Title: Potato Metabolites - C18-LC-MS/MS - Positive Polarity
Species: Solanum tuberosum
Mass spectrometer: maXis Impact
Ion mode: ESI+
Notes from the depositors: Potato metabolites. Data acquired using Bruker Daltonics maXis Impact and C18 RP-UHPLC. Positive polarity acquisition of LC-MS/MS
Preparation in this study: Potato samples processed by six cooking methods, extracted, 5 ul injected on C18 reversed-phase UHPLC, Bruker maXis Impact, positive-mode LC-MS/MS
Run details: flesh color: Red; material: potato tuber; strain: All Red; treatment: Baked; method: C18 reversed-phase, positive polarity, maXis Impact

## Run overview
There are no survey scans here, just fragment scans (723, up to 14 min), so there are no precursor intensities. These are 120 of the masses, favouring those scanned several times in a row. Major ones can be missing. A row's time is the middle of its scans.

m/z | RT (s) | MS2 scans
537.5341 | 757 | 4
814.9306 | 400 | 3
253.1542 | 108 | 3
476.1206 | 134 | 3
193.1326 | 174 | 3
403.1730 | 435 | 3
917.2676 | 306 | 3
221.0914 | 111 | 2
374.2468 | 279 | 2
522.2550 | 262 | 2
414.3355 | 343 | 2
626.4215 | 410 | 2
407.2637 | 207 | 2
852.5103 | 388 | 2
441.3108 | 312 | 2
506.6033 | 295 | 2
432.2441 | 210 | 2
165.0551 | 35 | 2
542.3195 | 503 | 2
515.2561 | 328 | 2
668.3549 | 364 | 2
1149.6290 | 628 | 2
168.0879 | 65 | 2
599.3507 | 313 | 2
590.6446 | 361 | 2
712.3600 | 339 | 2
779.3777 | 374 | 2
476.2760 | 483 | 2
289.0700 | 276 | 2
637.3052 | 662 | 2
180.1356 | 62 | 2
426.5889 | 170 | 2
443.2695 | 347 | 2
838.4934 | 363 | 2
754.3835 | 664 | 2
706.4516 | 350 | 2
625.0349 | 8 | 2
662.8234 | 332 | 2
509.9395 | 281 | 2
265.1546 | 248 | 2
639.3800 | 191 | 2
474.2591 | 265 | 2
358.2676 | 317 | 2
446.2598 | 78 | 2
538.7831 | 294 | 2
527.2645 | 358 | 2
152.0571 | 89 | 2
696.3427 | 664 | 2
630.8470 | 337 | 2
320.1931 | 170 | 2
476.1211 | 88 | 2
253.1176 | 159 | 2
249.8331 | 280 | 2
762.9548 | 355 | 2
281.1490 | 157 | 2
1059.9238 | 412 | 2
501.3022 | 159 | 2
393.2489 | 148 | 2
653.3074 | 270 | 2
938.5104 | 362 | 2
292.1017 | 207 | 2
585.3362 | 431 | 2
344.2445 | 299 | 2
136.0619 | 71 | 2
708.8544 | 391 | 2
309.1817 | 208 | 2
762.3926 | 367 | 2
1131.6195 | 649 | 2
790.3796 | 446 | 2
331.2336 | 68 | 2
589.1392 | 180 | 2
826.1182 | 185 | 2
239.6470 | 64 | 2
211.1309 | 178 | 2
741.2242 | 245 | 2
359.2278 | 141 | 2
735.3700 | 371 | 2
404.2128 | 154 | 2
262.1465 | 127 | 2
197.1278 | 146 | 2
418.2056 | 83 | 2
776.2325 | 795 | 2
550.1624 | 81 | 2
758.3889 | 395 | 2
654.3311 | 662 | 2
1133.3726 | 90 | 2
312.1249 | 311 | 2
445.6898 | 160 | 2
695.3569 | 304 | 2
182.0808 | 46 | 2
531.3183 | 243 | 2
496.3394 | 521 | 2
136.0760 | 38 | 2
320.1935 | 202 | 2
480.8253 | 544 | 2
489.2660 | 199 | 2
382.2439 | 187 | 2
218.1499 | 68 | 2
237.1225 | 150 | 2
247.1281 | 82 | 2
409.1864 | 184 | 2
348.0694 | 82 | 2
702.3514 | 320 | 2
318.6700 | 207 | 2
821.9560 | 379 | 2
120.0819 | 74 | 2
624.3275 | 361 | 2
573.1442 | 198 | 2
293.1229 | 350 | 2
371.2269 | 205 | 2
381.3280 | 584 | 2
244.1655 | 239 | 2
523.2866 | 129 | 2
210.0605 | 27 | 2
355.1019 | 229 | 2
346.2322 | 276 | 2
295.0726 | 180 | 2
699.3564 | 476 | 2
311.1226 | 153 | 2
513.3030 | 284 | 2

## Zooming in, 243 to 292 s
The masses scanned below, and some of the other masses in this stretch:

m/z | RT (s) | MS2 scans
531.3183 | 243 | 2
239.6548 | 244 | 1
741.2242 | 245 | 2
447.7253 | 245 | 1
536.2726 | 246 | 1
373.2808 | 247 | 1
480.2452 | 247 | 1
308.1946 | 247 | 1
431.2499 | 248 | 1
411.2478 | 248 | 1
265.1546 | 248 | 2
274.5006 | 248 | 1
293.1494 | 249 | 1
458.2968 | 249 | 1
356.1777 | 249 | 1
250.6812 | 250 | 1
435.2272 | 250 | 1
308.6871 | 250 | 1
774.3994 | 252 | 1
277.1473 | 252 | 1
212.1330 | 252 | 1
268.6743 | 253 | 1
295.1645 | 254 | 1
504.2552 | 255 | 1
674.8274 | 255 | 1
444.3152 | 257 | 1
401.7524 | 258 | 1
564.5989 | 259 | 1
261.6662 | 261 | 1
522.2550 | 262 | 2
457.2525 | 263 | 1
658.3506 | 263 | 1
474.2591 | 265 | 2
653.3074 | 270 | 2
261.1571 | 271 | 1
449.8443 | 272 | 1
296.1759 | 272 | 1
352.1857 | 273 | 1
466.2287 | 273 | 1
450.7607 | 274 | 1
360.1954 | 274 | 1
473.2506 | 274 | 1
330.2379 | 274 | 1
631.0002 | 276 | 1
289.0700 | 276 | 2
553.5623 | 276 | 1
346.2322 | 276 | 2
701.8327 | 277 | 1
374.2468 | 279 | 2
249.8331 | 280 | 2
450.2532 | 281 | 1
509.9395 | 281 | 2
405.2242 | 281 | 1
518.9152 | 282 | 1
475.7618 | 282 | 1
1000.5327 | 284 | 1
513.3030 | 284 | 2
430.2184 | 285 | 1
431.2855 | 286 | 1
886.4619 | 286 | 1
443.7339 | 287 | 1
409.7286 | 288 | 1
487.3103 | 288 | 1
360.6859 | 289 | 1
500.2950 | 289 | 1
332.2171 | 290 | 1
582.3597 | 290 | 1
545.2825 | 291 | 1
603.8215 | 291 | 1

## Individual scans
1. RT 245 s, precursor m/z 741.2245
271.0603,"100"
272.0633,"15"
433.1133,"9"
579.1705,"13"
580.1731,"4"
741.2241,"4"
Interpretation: Composition C33H41O19+; not identified further. Confidence 1.00. Class: Flavonoids.
Chance of each structure: Pelargonidin 3-robinobioside-5-glucoside, CC1OC(OCC2OC(Oc3cc4c(OC5OC(CO)C(O)C(O)C5O)cc(O)cc4[o+]c3-c3ccc(O)cc3)C(O)C(O)C2O)C(O)C(O)C1O as [M]+, p=0.15; CC1OC(OC2C(Oc3cc(O)c4c(=O)cc(-c5ccc(OC6OC(CO)C(O)C(O)C6O)cc5)oc4c3)OC(CO)C(O)C2O)C(O)C(O)C1O as [M+H]+, p=0.06; CC1OC(OCC2OC(Oc3cc4c(O)cc(OC5OC(CO)C(O)C(O)C5O)cc4[o+]c3-c3ccc(O)cc3)C(O)C(O)C2O)C(O)C(O)C1O as [M]+, p=0.03; not listed, p=0.76
Peak formulas, by exact mass: 741.2241: C33H41O19+ precursor; 579.1705: C27H31O14+; 433.1133: C21H21O10+; 271.0603: C15H11O5+

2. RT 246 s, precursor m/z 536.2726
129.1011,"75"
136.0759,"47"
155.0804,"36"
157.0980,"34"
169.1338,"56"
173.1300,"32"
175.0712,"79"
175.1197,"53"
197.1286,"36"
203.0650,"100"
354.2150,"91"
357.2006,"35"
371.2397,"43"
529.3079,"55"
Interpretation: Composition C28H39N3NaO6+; not identified further. Another ion of the same compound would help confirm this. Confidence 0.91.
Peak formulas, by exact mass: 354.2150: C19H29N3NaO2+; 197.1286: C10H17N2O2+; 175.1197: C9H16N2Na+; 175.0712: C6H11N2O4+; 169.1338: C9H17N2O+; 155.0804: C5H12N2NaO2+; 136.0759: C8H10NO+

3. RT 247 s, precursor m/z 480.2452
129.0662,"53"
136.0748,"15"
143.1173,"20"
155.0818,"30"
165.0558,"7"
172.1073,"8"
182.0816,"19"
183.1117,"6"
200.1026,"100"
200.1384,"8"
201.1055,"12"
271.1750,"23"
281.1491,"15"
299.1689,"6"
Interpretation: Likely formula C22H33N5O7 ([M+H]+, ion C22H34N5O7+). Confidence 0.97. Class: Polypeptides.
Chance of each structure for C22H33N5O7 [M+H]+: CC(N)C(=O)NCC(=O)NC(C)C(=O)NC(C(=O)NC(Cc1ccc(O)cc1)C(=O)O)C(C)C (in silico), p=0.13; CC(NC(=O)C(N)CCC(N)=O)C(=O)NC(C(=O)NC(Cc1ccc(O)cc1)C(=O)O)C(C)C (in silico), p=0.04; not listed, p=0.83
Peak formulas, by exact mass: 281.1491: C14H21N2O4+; 271.1750: C12H23N4O3+; 200.1384: C9H18N3O2+; 200.1026: C8H14N3O3+; 182.0816: C9H12NO3+; 172.1073: C7H14N3O2+; 165.0558: C9H9O3+; 155.0818: C7H11N2O2+; 143.1173: C7H15N2O+; 129.0662: C5H9N2O2+

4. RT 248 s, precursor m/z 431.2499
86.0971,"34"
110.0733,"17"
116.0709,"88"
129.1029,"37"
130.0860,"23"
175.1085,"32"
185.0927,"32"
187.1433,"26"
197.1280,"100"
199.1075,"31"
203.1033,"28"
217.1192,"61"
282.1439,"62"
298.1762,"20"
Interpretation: Likely formula C19H34N4O7 ([M+H]+, ion C19H35N4O7+). Confidence 0.97.
Chance of each structure for C19H34N4O7 [M+H]+: CC(C)CC(N)C(=O)NC(C(=O)NC(C(=O)N1CCCC1C(=O)O)C(C)O)C(C)O (in silico), p=0.07; CCC(C)C(N)C(=O)NC(C(=O)NC(C(=O)N1CCCC1C(=O)O)C(C)O)C(C)O (in silico), p=0.04; not listed, p=0.89
Peak formulas, by exact mass: 298.1762: C14H24N3O4+; 282.1439: C13H20N3O4+; 217.1192: C9H17N2O4+; 203.1033: C8H15N2O4+; 199.1075: C9H15N2O3+; 197.1280: C10H17N2O2+; 187.1433: C9H19N2O2+; 185.0927: C8H13N2O3+; 175.1085: C7H15N2O3+; 130.0860: C6H12NO2+; 116.0709: C5H10NO2+; 86.0971: C5H12N+

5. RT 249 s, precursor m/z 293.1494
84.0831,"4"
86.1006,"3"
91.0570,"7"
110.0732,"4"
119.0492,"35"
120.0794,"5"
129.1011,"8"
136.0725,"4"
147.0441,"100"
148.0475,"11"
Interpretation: Likely formula C15H20N2O4 ([M+H]+, ion C15H21N2O4+). Confidence 0.94. Class: Cinnamic acids and derivatives.
Chance of each structure for C15H20N2O4 [M+H]+: NC(CCCCNC(=O)C=Cc1ccc(O)cc1)C(=O)O (in silico), p=0.14; not listed, p=0.86
Peak formulas, by exact mass: 147.0441: C9H7O2+; 119.0492: C8H7O+

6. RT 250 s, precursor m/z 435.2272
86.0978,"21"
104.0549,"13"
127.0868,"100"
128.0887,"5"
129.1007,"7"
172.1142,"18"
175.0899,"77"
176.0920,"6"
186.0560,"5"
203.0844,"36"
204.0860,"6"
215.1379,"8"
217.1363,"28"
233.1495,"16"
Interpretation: Likely formula C18H34N4O6S ([M+H]+, ion C18H35N4O6S+). Confidence 0.95. Class: Polypeptides.
Chance of each structure for C18H34N4O6S [M+H]+: CSCCC(NC(=O)C(C)N)C(=O)NC(CC(C)C)C(=O)NC(C(=O)O)C(C)O (in silico), p=0.09; CCC(C)C(NC(=O)C(CCSC)NC(=O)C(C)N)C(=O)NC(C(=O)O)C(C)O (in silico), p=0.04; not listed, p=0.87
Peak formulas, by exact mass: 233.1495: C10H21N2O4+; 217.1363: C10H21N2OS+; 215.1379: C10H19N2O3+; 186.0560: C11H8NO2+; 175.0899: C7H15N2OS+; 127.0868: C6H11N2O+

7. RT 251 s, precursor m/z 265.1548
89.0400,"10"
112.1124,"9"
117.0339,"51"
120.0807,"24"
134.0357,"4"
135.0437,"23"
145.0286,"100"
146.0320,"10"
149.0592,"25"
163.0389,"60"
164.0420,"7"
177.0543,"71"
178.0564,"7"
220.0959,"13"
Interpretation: C14H20N2O3, [M+H]+: Feruloylputrescine or an isomer (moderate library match). C(CCCN)NC(=O)C=Cc1ccc(O)c(OC)c1. (Phenylpropanoids and polyketides / Cinnamic acids and derivatives).
Peak formulas, by exact mass: 177.0543: C10H9O3+ loss of C4H12N2; 163.0389: C9H7O3+; 149.0592: C9H9O2+; 145.0286: C9H5O2+; 135.0437: C8H7O2+; 117.0339: C8H5O+

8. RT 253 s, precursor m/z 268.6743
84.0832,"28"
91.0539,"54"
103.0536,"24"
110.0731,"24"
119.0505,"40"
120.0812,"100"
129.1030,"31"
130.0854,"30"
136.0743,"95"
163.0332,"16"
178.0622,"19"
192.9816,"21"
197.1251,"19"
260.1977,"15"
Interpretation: Unknown.

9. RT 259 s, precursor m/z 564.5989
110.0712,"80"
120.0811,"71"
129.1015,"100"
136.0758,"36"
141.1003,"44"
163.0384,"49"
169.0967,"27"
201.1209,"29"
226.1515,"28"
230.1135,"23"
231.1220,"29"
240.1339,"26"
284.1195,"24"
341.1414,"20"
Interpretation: Not annotated.

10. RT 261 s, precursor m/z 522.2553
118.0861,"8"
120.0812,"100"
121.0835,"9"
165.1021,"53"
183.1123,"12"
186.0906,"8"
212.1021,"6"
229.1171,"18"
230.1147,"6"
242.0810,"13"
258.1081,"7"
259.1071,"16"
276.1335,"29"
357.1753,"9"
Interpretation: Likely formula C24H35N5O8 ([M+H]+, ion C24H36N5O8+). Confidence 1.00.
Chance of each structure for C24H35N5O8 [M+H]+: CC(C)C(NC(=O)C(CCC(=O)O)NC(=O)C(CCC(N)=O)NC(=O)C(N)Cc1ccccc1)C(=O)O (in silico), p=0.21; not listed, p=0.79
Peak formulas, by exact mass: 357.1753: C15H25N4O6+; 276.1335: C14H18N3O3+; 259.1071: C14H15N2O3+; 258.1081: C10H16N3O5+; 242.0810: C14H12NO3+; 230.1147: C9H16N3O4+; 212.1021: C9H14N3O3+; 186.0906: C12H12NO+; 183.1123: C9H15N2O2+; 165.1021: C9H13N2O+; 118.0861: C5H12NO2+

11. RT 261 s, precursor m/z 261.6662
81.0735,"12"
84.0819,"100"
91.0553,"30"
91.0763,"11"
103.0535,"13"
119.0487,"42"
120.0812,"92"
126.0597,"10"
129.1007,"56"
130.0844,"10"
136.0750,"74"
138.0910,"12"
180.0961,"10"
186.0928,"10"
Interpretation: Unknown.

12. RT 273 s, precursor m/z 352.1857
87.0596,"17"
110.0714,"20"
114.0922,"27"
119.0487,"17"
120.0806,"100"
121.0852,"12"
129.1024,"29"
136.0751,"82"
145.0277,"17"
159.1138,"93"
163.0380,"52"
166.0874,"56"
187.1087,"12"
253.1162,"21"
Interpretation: Likely formula C17H25N3O5 ([M+H]+, ion C17H26N3O5+). Confidence 0.94.
Peak formulas, by exact mass: 187.1087: C8H15N2O3+; 166.0874: C9H12NO2+; 159.1138: C7H15N2O2+; 145.0277: C9H5O2+; 136.0751: C8H10NO+; 119.0487: C8H7O+; 114.0922: C6H12NO+; 110.0714: C5H8N3+

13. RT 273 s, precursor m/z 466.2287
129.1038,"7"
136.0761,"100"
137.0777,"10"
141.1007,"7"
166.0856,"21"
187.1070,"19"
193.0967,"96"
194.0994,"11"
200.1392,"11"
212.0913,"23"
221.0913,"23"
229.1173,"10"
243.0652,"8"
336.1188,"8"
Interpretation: Likely formula C21H31N5O7 ([M+H]+, ion C21H32N5O7+). Confidence 0.98. Class: Polypeptides.
Chance of each structure for C21H31N5O7 [M+H]+: CC(C)CC(NC(=O)C(CC(N)=O)NC(=O)C(Cc1ccc(O)cc1)NC(=O)CN)C(=O)O (in silico), p=0.08; CCC(C)C(NC(=O)C(CC(N)=O)NC(=O)C(Cc1ccc(O)cc1)NC(=O)CN)C(=O)O (in silico), p=0.03; not listed, p=0.89
Peak formulas, by exact mass: 336.1188: C15H18N3O6+; 221.0913: C11H13N2O3+; 212.0913: C10H14NO4+; 200.1392: C9H18N3O2+; 193.0967: C10H13N2O2+; 187.1070: C8H15N2O3+; 166.0856: C9H12NO2+; 136.0761: C8H10NO+

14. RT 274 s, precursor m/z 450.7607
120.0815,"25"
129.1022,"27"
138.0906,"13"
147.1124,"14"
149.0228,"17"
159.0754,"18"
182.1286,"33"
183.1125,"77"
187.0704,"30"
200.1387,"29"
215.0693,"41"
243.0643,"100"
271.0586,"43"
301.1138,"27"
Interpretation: Small ions: 147.1124 C6H15N2O2+.

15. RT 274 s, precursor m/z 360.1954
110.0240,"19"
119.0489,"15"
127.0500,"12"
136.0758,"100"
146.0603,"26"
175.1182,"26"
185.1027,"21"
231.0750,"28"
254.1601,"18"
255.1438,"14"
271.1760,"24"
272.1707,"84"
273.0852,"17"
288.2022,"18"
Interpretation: Small ions: 127.0500 C5H7N2O2+, 110.0240 C5H4NO2+.

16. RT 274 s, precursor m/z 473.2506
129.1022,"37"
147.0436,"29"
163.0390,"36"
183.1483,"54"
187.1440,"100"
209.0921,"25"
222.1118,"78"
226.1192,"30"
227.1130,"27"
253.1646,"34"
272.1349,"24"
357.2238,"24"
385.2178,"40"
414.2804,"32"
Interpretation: No annotation.

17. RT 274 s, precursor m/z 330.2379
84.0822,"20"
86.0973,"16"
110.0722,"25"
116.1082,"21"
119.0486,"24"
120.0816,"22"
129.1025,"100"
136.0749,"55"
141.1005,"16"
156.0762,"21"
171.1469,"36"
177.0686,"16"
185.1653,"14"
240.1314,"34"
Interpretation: Tentative composition C16H32N3O4+. This spectrum alone may not be enough to confirm it. Confidence 0.59.
Peak formulas, by exact mass: 185.1653: C10H21N2O+; 156.0762: C6H10N3O2+; 136.0749: C8H10NO+; 119.0486: C8H7O+; 116.1082: C6H14NO+; 110.0722: C5H8N3+; 86.0973: C5H12N+

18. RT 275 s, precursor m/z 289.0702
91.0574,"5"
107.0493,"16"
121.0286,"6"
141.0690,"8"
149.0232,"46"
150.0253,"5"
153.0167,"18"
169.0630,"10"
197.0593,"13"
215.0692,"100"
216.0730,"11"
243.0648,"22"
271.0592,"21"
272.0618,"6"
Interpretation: Composition C15H13O6+; not identified further. Confidence 1.00.
Peak formulas, by exact mass: 271.0592: C15H11O5+ loss of H2O; 243.0648: C14H11O4+ loss of CH2O2; 215.0692: C13H11O3+ loss of C2H2O3; 197.0593: C13H9O2+ loss of C2H4O4; 149.0232: C8H5O3+; 141.0690: C11H9+; 121.0286: C7H5O2+; 107.0493: C7H7O+

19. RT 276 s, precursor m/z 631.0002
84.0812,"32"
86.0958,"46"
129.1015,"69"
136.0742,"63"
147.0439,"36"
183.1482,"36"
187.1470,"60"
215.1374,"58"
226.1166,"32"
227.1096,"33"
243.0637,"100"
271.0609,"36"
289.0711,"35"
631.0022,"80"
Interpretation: Small ions: 86.0958 C5H12N+, 84.0812 C5H10N+. Often a marker: 86.0958 (leucine or isoleucine immonium), 84.0812 (lysine or pipecolate immonium); isomers are possible.

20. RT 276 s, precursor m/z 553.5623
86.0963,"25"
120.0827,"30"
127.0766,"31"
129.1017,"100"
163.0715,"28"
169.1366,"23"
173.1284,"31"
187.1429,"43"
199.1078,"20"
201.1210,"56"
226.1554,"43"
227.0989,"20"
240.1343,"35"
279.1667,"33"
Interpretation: Small ions: 127.0766 C7H11O2+, 86.0963 C5H12N+. Often a marker: 86.0963 (leucine or isoleucine immonium); isomers are possible.

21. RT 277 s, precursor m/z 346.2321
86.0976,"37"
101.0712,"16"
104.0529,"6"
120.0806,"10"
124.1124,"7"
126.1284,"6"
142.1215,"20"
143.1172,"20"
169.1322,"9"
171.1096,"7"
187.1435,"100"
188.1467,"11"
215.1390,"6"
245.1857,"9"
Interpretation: Likely formula C16H31N3O5 ([M+H]+, ion C16H32N3O5+). Confidence 0.94. Class: Polypeptides.
Chance of each structure for C16H31N3O5 [M+H]+: Thr-Ile-Leu, CCC(C)C(NC(=O)C(N)C(C)O)C(=O)NC(CC(C)C)C(=O)O, p=0.10; Thr-Ile-Ile, CCC(C)C(NC(=O)C(NC(=O)C(N)C(C)O)C(C)CC)C(=O)O, p=0.08; Thr-Leu-Ile, CCC(C)C(NC(=O)C(CC(C)C)NC(=O)C(N)C(C)O)C(=O)O, p=0.05; Thr-Leu-Leu, CC(C)CC(NC(=O)C(CC(C)C)NC(=O)C(N)C(C)O)C(=O)O, p=0.04; not listed, p=0.73
Peak formulas, by exact mass: 245.1857: C12H25N2O3+; 215.1390: C10H19N2O3+; 187.1435: C9H19N2O2+; 143.1172: C7H15N2O+; 126.1284: C8H16N+; 124.1124: C8H14N+; 101.0712: C4H9N2O+; 86.0976: C5H12N+

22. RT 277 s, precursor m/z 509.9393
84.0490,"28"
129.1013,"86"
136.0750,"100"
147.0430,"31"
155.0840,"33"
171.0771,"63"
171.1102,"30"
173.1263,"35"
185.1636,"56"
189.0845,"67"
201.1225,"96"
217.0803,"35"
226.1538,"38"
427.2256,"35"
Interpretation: Unknown.

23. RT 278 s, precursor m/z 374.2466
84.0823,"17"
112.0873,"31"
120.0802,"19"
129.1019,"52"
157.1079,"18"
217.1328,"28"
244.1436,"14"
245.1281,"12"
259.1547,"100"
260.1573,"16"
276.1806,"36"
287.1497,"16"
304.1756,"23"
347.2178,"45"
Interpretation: No annotation.

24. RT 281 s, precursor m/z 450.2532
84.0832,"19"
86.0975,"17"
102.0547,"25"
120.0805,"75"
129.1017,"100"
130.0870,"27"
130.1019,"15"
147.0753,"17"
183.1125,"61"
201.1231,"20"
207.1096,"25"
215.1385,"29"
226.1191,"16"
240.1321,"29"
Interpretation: Small ions: 130.0870 C6H12NO2+, 102.0547 C4H8NO2+, 86.0975 C5H12N+. Often a marker: 86.0975 (leucine or isoleucine immonium); isomers are possible.

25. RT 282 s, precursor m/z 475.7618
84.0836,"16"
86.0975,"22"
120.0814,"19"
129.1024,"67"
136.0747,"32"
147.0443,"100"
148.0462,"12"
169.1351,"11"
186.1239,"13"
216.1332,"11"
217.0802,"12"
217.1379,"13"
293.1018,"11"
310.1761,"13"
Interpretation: Small ions: 86.0975 C5H12N+. Often a marker: 86.0975 (leucine or isoleucine immonium); isomers are possible.

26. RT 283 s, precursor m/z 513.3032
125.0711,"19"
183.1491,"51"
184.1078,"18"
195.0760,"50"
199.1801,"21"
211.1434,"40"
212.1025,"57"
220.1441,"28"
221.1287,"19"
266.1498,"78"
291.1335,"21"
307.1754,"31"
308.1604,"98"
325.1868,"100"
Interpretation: Likely formula C23H40N6O7 ([M+H]+, ion C23H41N6O7+). Confidence 0.98. Class: Polypeptides.
Peak formulas, by exact mass: 325.1868: C15H25N4O4+; 308.1604: C15H22N3O4+; 291.1335: C15H19N2O4+; 266.1498: C13H20N3O3+; 221.1287: C12H17N2O2+; 220.1441: C12H18N3O+; 212.1025: C9H14N3O3+; 211.1434: C11H19N2O2+; 199.1801: C11H23N2O+; 195.0760: C9H11N2O3+; 184.1078: C8H14N3O2+; 183.1491: C10H19N2O+; 125.0711: C6H9N2O+

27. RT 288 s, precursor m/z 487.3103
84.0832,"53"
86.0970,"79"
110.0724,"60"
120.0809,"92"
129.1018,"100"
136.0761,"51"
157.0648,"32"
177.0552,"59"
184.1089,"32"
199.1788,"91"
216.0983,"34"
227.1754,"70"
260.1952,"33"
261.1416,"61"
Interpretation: Small ions: 86.0970 C5H12N+. Often a marker: 86.0970 (leucine or isoleucine immonium); isomers are possible.

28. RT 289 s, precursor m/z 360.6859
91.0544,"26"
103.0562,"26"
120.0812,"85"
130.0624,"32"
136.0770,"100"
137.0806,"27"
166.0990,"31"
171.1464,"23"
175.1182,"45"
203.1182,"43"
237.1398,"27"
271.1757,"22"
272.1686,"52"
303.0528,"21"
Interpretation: Small ions: 136.0770 C8H10NO+, 91.0544 C7H7+. Often a marker: 136.0770 (tyrosine immonium), 91.0544 (benzyl or tropylium); isomers are possible.

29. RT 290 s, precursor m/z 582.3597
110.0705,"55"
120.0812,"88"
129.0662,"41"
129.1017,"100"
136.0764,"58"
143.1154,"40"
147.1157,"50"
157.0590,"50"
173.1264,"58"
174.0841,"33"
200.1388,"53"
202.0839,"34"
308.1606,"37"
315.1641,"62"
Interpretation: Small ions: 136.0764 C8H10NO+. Often a marker: 136.0764 (tyrosine immonium); isomers are possible.

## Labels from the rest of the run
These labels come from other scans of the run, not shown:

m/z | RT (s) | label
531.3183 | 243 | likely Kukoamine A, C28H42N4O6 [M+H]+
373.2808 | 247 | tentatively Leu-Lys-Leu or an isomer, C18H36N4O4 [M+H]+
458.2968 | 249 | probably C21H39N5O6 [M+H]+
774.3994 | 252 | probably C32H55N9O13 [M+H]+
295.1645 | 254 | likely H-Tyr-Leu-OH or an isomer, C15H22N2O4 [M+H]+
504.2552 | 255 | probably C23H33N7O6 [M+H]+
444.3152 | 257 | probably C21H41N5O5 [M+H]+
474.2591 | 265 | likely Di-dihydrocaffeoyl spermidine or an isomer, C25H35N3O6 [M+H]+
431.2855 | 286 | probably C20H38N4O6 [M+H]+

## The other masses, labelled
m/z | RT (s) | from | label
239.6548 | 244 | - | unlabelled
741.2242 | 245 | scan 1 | C33H41O19+
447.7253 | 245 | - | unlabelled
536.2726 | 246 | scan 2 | probably C28H39N3NaO6+
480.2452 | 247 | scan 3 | probably C22H33N5O7 [M+H]+
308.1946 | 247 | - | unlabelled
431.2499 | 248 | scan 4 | probably C19H34N4O7 [M+H]+
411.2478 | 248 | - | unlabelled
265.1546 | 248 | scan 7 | tentatively Feruloylputrescine or an isomer, C14H20N2O3 [M+H]+
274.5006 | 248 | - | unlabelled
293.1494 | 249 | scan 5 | probably C15H20N2O4 [M+H]+
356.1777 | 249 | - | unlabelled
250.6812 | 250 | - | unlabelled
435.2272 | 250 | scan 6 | probably C18H34N4O6S [M+H]+
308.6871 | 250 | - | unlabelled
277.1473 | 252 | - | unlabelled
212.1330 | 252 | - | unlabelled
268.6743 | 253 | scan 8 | unlabelled
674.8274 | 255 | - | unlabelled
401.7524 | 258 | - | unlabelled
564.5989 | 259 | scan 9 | unlabelled
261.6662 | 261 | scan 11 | unlabelled
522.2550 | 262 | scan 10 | probably C24H35N5O8 [M+H]+
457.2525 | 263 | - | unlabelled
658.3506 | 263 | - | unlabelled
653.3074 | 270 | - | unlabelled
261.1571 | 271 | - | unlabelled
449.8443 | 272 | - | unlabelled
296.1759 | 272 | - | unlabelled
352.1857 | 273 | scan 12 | probably C17H25N3O5 [M+H]+
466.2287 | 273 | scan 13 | probably C21H31N5O7 [M+H]+
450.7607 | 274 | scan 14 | unlabelled
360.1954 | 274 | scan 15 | unlabelled
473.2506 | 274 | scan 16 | unlabelled
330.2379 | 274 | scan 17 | tentatively C16H32N3O4+
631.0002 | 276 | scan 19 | unlabelled
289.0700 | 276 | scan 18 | C15H13O6+
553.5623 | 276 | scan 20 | unlabelled
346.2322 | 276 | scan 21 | probably C16H31N3O5 [M+H]+
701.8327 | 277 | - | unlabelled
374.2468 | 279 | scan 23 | unlabelled
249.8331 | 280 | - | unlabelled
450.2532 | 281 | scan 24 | unlabelled
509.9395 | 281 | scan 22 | unlabelled
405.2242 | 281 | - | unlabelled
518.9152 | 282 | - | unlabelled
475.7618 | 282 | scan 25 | unlabelled
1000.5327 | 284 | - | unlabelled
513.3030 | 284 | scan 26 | probably C23H40N6O7 [M+H]+
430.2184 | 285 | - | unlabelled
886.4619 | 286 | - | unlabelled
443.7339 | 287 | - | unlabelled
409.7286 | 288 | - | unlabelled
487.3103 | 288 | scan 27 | unlabelled
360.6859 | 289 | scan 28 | unlabelled
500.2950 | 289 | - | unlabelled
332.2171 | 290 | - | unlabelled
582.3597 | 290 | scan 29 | unlabelled
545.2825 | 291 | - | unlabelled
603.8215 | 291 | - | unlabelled